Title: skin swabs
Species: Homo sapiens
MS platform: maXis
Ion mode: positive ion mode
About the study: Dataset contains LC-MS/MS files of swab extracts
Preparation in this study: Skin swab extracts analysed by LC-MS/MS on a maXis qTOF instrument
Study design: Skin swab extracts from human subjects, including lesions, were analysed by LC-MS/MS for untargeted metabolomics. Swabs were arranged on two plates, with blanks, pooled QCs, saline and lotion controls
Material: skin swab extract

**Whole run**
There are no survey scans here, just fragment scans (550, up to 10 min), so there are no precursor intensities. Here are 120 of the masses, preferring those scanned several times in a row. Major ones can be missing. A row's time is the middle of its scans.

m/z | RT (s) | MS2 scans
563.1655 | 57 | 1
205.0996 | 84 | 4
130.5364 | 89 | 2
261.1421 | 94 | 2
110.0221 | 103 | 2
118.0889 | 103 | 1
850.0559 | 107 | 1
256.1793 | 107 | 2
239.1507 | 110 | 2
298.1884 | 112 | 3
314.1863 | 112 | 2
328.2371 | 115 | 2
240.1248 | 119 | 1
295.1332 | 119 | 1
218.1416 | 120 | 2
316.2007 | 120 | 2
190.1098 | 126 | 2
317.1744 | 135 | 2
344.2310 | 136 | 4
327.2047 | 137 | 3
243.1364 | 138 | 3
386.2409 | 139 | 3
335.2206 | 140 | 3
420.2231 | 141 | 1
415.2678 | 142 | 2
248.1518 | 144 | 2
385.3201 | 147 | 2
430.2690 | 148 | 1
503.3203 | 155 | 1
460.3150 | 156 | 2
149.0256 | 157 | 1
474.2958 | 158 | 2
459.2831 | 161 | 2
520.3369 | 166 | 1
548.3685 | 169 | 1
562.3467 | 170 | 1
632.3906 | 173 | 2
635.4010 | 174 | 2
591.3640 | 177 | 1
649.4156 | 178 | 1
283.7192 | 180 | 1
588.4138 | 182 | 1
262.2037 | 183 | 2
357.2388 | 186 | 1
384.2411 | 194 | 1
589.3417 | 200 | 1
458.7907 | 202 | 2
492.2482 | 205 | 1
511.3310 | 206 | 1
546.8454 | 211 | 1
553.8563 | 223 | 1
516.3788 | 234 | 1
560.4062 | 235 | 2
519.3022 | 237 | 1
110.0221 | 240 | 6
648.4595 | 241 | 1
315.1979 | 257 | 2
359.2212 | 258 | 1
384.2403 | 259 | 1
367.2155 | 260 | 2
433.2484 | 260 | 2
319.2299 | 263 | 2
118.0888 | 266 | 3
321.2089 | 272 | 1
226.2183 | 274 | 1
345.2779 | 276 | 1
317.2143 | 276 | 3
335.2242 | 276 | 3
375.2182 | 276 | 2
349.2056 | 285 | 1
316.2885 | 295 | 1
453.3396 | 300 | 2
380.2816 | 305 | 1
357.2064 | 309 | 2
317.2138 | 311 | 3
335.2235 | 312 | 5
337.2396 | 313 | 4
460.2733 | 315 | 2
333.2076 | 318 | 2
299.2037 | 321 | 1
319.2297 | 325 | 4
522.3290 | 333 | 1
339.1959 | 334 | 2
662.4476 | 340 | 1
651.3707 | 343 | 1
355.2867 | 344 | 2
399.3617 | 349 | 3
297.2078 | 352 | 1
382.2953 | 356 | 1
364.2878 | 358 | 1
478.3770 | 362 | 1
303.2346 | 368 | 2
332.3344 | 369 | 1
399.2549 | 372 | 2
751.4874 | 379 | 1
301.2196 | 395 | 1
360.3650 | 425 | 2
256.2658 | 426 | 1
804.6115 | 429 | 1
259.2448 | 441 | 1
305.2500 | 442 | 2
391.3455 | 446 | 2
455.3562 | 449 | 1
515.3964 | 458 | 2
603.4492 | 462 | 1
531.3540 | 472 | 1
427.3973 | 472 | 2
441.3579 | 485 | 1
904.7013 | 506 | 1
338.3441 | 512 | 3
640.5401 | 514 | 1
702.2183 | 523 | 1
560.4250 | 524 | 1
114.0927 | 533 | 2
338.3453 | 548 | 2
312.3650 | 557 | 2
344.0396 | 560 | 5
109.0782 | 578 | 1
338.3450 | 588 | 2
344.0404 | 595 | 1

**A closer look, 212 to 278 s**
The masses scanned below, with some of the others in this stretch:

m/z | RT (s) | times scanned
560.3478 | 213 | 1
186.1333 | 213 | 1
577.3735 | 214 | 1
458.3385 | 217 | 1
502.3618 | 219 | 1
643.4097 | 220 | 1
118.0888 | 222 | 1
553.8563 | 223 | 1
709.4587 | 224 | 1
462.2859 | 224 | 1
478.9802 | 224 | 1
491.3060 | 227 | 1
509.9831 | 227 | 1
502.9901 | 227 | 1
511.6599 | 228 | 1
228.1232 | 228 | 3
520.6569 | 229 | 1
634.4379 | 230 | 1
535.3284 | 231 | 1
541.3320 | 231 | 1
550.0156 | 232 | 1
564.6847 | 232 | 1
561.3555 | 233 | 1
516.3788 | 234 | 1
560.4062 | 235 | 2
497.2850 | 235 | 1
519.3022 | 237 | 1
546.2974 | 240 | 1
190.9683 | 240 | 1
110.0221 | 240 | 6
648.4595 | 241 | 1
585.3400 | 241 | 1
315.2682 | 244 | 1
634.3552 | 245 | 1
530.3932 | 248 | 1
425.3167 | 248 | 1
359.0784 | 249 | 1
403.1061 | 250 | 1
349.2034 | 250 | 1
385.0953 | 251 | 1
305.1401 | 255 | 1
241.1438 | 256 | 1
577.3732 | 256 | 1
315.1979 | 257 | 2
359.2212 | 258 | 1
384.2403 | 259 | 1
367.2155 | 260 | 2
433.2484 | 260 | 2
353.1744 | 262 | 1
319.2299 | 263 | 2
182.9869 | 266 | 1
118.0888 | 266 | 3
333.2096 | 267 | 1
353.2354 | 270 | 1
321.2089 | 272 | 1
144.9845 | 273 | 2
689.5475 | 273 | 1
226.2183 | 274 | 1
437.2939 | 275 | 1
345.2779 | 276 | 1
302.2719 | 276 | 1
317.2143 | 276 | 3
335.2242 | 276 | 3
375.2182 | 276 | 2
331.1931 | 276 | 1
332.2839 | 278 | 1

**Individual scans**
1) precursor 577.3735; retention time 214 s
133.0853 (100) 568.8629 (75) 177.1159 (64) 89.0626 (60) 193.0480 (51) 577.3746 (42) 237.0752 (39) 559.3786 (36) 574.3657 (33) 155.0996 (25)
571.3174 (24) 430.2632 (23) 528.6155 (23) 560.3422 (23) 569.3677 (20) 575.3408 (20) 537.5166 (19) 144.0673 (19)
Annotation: Mass differences fit NH3 to 560.3422. Formula: undetermined. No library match.

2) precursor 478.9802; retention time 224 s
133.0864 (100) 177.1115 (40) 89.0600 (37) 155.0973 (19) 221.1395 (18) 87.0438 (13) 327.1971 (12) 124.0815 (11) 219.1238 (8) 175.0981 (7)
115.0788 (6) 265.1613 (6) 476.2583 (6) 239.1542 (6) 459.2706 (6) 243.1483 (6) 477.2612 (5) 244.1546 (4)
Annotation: By mass alone: 89.0600 C4H9O2+, 87.0438 C4H7O2+. Commonly read as 89.0600 (polyethylene glycol unit), though other structures fit. Formula: undetermined. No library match.

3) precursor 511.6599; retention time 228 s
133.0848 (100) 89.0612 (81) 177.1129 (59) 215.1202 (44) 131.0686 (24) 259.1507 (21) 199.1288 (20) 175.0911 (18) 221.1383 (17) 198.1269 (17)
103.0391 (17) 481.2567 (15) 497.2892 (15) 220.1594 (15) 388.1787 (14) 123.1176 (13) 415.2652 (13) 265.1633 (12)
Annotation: By mass alone: 123.1176 C9H15+, 89.0612 C4H9O2+. Commonly read as 89.0612 (polyethylene glycol unit), though other structures fit. Formula: undetermined. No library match.

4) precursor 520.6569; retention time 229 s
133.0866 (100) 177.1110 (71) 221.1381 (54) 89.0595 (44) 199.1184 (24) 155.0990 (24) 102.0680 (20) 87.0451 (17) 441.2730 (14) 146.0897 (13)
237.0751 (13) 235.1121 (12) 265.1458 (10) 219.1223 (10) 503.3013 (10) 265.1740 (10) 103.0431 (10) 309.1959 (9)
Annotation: By mass alone: 89.0595 C4H9O2+, 87.0451 C4H7O2+. Commonly read as 89.0595 (polyethylene glycol unit), though other structures fit. Formula: undetermined. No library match.

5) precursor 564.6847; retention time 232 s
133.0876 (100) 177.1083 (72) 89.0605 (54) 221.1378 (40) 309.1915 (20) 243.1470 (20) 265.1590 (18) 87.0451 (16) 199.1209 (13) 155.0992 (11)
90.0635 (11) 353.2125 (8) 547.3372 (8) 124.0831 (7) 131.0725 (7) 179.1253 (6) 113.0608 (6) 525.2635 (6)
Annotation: By mass alone: 89.0605 C4H9O2+, 87.0451 C4H7O2+. Commonly read as 89.0605 (polyethylene glycol unit), though other structures fit. Formula: undetermined. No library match.

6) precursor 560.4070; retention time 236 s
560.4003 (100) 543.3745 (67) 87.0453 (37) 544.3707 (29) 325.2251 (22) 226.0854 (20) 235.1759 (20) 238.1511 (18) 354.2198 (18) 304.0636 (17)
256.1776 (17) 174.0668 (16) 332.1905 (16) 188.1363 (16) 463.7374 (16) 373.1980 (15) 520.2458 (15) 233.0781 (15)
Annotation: By mass alone: 87.0453 C4H7O2+. Formula: undetermined. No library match.

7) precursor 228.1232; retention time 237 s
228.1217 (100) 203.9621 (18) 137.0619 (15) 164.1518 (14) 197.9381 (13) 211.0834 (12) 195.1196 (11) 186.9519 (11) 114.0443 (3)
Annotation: Tentative composition C9H19NNaO4+. This ion alone may not settle the call.

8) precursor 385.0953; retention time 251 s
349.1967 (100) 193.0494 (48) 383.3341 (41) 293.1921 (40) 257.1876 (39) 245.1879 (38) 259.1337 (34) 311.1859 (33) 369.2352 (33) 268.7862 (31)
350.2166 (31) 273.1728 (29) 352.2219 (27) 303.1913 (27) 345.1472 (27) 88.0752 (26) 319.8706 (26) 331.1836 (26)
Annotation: By mass alone: 88.0752 C4H10NO+. Formula: undetermined. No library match.

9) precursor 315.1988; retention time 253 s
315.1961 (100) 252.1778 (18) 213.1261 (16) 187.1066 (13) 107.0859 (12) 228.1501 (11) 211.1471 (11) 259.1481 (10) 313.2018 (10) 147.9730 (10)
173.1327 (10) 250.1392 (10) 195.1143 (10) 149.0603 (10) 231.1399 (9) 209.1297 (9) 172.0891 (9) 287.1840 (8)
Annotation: Tentative composition C20H27O3+. A better scan would help confirm this.

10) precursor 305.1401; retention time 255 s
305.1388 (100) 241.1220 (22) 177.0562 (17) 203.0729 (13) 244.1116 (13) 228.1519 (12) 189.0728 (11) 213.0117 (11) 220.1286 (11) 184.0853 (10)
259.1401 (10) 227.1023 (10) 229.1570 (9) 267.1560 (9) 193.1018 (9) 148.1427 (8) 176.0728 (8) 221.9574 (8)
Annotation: Mass differences fit CH2O2 + H2O to 241.1220. By mass alone: 148.1427 C6H18N3O+. Formula: undetermined. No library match.

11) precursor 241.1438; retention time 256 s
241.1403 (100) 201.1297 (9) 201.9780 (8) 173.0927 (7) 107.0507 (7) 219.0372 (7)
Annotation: Tentative composition C11H22NaO4+. This ion alone may not settle the call.

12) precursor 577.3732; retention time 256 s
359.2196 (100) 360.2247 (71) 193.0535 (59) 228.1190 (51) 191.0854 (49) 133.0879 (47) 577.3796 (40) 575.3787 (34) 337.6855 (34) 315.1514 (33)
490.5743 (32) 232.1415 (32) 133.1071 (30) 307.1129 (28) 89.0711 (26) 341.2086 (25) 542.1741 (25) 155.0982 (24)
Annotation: By mass alone: 89.0711 C3H9N2O+. Formula: undetermined. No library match.

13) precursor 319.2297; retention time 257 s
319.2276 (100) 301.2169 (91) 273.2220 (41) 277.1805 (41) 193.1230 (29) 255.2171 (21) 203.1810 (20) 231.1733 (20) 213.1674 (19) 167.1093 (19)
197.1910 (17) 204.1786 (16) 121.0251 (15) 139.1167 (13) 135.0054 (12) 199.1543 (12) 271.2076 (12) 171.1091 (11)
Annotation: Tentative composition C20H31O3+. Confidence 0.62.
Fragment ions:
  193.1230 C12H17O2+ (loss of C8H14O)
  197.1910 C13H25O+ (loss of C7H6O2)
  203.1810 C15H23+ (loss of C5H8O3)
  231.1733 C16H23O+ (loss of C4H8O2)
  271.2076 C19H27O+ (loss of CH4O2)
  273.2220 C19H29O+ (loss of CH2O2)
  277.1805 C17H25O3+ (loss of C3H6)
  301.2169 C20H29O2+ (loss of H2O)
  319.2276 C20H31O3+ (precursor)

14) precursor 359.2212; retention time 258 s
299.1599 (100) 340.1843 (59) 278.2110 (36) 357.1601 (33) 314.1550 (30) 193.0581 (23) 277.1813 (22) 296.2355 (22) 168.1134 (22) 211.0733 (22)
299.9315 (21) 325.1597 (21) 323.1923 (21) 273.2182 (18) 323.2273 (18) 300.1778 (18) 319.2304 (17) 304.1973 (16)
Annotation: Mass differences fit C3H2O3 to 273.2182. Formula: undetermined. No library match.

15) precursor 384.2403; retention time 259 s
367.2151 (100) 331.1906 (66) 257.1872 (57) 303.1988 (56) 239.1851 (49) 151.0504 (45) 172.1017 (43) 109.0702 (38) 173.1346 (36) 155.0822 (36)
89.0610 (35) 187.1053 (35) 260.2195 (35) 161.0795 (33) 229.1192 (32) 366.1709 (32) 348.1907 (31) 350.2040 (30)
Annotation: Tentative composition C20H34NO6+. This ion alone may not settle the call. Confidence 0.58.
Fragment ions:
  89.0610 C4H9O2+
  161.0795 C7H13O4+
  257.1872 C18H25O+
  260.2195 C14H30NO3+ (loss of C6H4O3)
  331.1906 C20H27O4+ (loss of 2 H2O + NH3)
  367.2151 C20H31O6+ (loss of NH3)

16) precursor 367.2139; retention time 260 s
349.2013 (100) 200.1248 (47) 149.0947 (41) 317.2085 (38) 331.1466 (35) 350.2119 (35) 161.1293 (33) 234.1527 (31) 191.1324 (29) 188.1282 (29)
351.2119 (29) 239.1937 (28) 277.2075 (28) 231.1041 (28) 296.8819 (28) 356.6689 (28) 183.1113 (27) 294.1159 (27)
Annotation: Tentative composition C20H31O6+. A better scan would help confirm this. Some main peaks are unassigned, so the spectrum may be mixed.

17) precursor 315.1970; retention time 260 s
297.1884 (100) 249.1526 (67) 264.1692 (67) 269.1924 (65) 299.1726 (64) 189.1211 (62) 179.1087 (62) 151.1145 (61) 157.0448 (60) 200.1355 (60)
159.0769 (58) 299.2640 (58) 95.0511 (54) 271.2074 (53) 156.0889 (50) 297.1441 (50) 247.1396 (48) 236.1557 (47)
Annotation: Mass differences fit H2O to 297.1884, CO2 to 271.2074, CH2O2 to 269.1924. Formula: undetermined. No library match.

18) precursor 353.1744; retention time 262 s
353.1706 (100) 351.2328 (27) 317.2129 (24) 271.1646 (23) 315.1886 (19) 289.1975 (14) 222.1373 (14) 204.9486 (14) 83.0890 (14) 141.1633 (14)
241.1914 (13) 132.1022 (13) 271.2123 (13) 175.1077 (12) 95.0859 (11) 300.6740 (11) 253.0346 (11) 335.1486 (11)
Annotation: Composition C20H26NaO4+; not identified further. This ion alone may not settle the call.

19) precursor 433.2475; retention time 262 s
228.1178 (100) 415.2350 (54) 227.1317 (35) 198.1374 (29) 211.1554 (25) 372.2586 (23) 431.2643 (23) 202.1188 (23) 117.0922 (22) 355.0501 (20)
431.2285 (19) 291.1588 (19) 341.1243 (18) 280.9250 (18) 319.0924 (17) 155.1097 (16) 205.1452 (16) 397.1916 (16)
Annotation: Tentative composition C21H37O9+. A better scan would help confirm this. Some main peaks are unassigned, so the spectrum may be mixed.

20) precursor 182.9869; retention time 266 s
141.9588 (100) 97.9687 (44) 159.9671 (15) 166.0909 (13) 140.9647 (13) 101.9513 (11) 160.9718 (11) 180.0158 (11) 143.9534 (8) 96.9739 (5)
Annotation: Probably not a sample metabolite as such: iron adduct ion, FeC5H7N2O2+. Confidence 0.70.

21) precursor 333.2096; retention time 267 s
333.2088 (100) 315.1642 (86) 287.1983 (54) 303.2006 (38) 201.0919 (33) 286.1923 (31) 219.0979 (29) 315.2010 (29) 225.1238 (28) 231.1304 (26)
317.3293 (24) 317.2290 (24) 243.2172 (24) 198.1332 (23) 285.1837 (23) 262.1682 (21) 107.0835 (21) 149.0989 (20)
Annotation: Tentative composition C20H29O4+. A better scan would help confirm this.

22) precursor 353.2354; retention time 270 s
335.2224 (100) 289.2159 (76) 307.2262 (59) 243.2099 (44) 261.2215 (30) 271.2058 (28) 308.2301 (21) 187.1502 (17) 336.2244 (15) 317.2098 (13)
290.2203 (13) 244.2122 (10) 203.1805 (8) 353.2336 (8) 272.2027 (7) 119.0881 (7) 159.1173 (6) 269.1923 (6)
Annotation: Tentative composition C20H33O5+. Confidence 0.53.
Fragment ions:
  159.1173 C12H15+ (loss of C8H18O5)
  203.1805 C15H23+ (loss of C5H10O5)
  243.2099 C18H27+ (loss of C2H6O5)
  261.2215 C18H29O+ (loss of C2H4O4)
  269.1923 C19H25O+
  271.2058 C19H27O+
  289.2159 C19H29O2+ (loss of CH2O2 + H2O)
  307.2262 C19H31O3+ (loss of CH2O2)
  317.2098 C20H29O3+ (loss of 2 H2O)
  335.2224 C20H31O4+ (loss of H2O)
  353.2336 C20H33O5+ (precursor)

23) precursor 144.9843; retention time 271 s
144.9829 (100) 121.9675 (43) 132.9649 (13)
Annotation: Tentative composition C5H2N2NaS+.

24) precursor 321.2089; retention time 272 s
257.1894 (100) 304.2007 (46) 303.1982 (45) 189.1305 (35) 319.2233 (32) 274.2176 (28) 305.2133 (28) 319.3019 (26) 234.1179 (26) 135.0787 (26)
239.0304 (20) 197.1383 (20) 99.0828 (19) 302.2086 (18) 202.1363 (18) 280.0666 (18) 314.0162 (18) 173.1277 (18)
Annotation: Tentative composition C19H29O4+. A better scan would help confirm this.

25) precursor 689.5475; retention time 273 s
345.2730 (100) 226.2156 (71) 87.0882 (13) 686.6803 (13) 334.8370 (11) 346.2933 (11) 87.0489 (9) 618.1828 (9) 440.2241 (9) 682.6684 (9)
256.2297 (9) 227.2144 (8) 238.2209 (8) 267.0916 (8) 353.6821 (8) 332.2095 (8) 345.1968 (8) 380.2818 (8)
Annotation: Tentative composition C36H73N4O8+. A better scan would help confirm this. Confidence 0.77.
Fragment ions:
  226.2156 C14H28NO+
  256.2297 C15H30NO2+
  345.2730 C18H37N2O4+
  346.2933 C19H40NO4+

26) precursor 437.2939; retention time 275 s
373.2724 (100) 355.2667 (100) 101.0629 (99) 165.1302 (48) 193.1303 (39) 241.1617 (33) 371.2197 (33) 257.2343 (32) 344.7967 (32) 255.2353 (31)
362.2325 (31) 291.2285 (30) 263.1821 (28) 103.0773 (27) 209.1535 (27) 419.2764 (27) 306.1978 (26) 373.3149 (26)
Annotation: Tentative composition C25H41O6+. A better scan would help confirm this.

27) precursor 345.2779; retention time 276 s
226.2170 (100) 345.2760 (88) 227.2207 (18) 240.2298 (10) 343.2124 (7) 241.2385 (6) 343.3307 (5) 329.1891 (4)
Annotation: Tentative composition C18H37N2O4+. A better scan would help confirm this. Confidence 0.73.
Ranked candidates for C18H36N2O4 [M+H]+:
  CCCCCCCCCCCC(=O)NCCN(CCO)CC(=O)O (31%)
  other (69%)
Fragment ions:
  226.2170 C14H28NO+ (loss of C4H9NO3)
  240.2298 C15H30NO+ (loss of C3H7NO3)
  345.2760 C18H37N2O4+ (precursor)

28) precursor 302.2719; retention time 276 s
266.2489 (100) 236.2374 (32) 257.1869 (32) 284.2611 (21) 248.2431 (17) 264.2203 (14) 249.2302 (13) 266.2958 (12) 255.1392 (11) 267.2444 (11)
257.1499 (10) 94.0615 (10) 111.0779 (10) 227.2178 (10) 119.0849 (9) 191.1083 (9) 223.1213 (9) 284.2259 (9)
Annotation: Tentative composition C17H36NO3+. A better scan would help confirm this. Confidence 0.71.
Fragment ions:
  119.0849 C9H11+
  236.2374 C16H30N+
  266.2489 C17H32NO+ (loss of 2 H2O)
  284.2611 C17H34NO2+ (loss of H2O)

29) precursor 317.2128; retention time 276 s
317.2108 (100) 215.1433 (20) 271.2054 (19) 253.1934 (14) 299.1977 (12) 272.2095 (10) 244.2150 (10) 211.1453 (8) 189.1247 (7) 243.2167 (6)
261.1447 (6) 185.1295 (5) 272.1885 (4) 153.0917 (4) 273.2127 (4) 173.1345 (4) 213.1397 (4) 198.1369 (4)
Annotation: C20H29O3+; most likely C20H28O3 as [M+H]+. No structure assigned.

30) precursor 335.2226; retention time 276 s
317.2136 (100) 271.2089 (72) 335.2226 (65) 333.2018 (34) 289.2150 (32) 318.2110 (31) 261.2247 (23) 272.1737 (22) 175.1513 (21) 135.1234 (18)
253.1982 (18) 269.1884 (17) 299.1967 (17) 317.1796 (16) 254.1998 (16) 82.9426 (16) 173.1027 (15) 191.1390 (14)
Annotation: C20H31O4+; most likely C20H30O4 as [M+H]+. No structure assigned.

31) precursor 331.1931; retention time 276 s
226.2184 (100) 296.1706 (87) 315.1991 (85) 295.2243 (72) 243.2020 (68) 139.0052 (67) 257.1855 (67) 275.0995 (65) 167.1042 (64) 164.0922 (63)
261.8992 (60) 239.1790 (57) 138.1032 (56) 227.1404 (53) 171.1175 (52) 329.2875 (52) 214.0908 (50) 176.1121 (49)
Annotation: Tentative composition C20H27O4+. A better scan would help confirm this. Some main peaks are unassigned, so the spectrum may be mixed.

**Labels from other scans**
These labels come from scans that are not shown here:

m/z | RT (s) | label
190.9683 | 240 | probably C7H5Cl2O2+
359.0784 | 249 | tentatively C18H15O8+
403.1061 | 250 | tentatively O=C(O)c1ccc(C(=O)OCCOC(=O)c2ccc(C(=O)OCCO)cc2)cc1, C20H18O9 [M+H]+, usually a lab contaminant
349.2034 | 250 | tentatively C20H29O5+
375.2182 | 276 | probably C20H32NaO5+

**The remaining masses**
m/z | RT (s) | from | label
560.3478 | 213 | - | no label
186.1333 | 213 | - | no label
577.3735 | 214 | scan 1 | no label
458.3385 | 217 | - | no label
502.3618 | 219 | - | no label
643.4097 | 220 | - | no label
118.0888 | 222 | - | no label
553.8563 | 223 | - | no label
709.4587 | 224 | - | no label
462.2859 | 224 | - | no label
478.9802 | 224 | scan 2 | no label
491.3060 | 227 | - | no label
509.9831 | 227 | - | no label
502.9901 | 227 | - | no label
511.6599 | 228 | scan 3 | no label
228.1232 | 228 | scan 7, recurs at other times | tentatively C9H19NNaO4+ (perhaps background, or a peak's tail)
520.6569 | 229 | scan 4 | no label
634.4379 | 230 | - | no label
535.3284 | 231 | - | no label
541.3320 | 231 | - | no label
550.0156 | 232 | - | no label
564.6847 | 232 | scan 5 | no label
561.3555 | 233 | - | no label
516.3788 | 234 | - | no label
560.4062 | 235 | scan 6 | no label
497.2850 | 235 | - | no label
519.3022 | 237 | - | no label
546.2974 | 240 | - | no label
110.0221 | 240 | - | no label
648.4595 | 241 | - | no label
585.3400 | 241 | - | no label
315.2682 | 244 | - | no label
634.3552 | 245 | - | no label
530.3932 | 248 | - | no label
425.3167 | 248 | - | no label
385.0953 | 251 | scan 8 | no label
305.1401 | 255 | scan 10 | no label
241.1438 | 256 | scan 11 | tentatively C11H22NaO4+
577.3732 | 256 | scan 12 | no label
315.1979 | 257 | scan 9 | tentatively C20H27O3+
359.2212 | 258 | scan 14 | no label
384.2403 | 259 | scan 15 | tentatively C20H34NO6+
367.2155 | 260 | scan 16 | tentatively C20H31O6+ (the spectrum may be mixed)
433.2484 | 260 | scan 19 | tentatively C21H37O9+ (the spectrum may be mixed)
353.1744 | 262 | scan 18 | probably C20H26NaO4+
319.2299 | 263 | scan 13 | tentatively C20H31O3+
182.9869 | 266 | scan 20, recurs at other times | probably an iron adduct ion (perhaps background, or a peak's tail)
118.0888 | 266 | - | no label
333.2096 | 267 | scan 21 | tentatively C20H29O4+
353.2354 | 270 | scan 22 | tentatively C20H33O5+
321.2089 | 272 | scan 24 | tentatively C19H29O4+
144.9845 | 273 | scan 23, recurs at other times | tentatively C5H2N2NaS+ (perhaps background, or a peak's tail)
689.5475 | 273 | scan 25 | tentatively C36H73N4O8+
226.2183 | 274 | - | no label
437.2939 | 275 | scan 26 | tentatively C25H41O6+
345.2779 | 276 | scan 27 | tentatively C18H37N2O4+
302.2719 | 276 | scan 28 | tentatively C17H36NO3+
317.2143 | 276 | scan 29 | probably C20H28O3 [M+H]+
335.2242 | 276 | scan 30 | probably C20H30O4 [M+H]+
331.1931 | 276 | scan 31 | tentatively C20H27O4+ (the spectrum may be mixed)
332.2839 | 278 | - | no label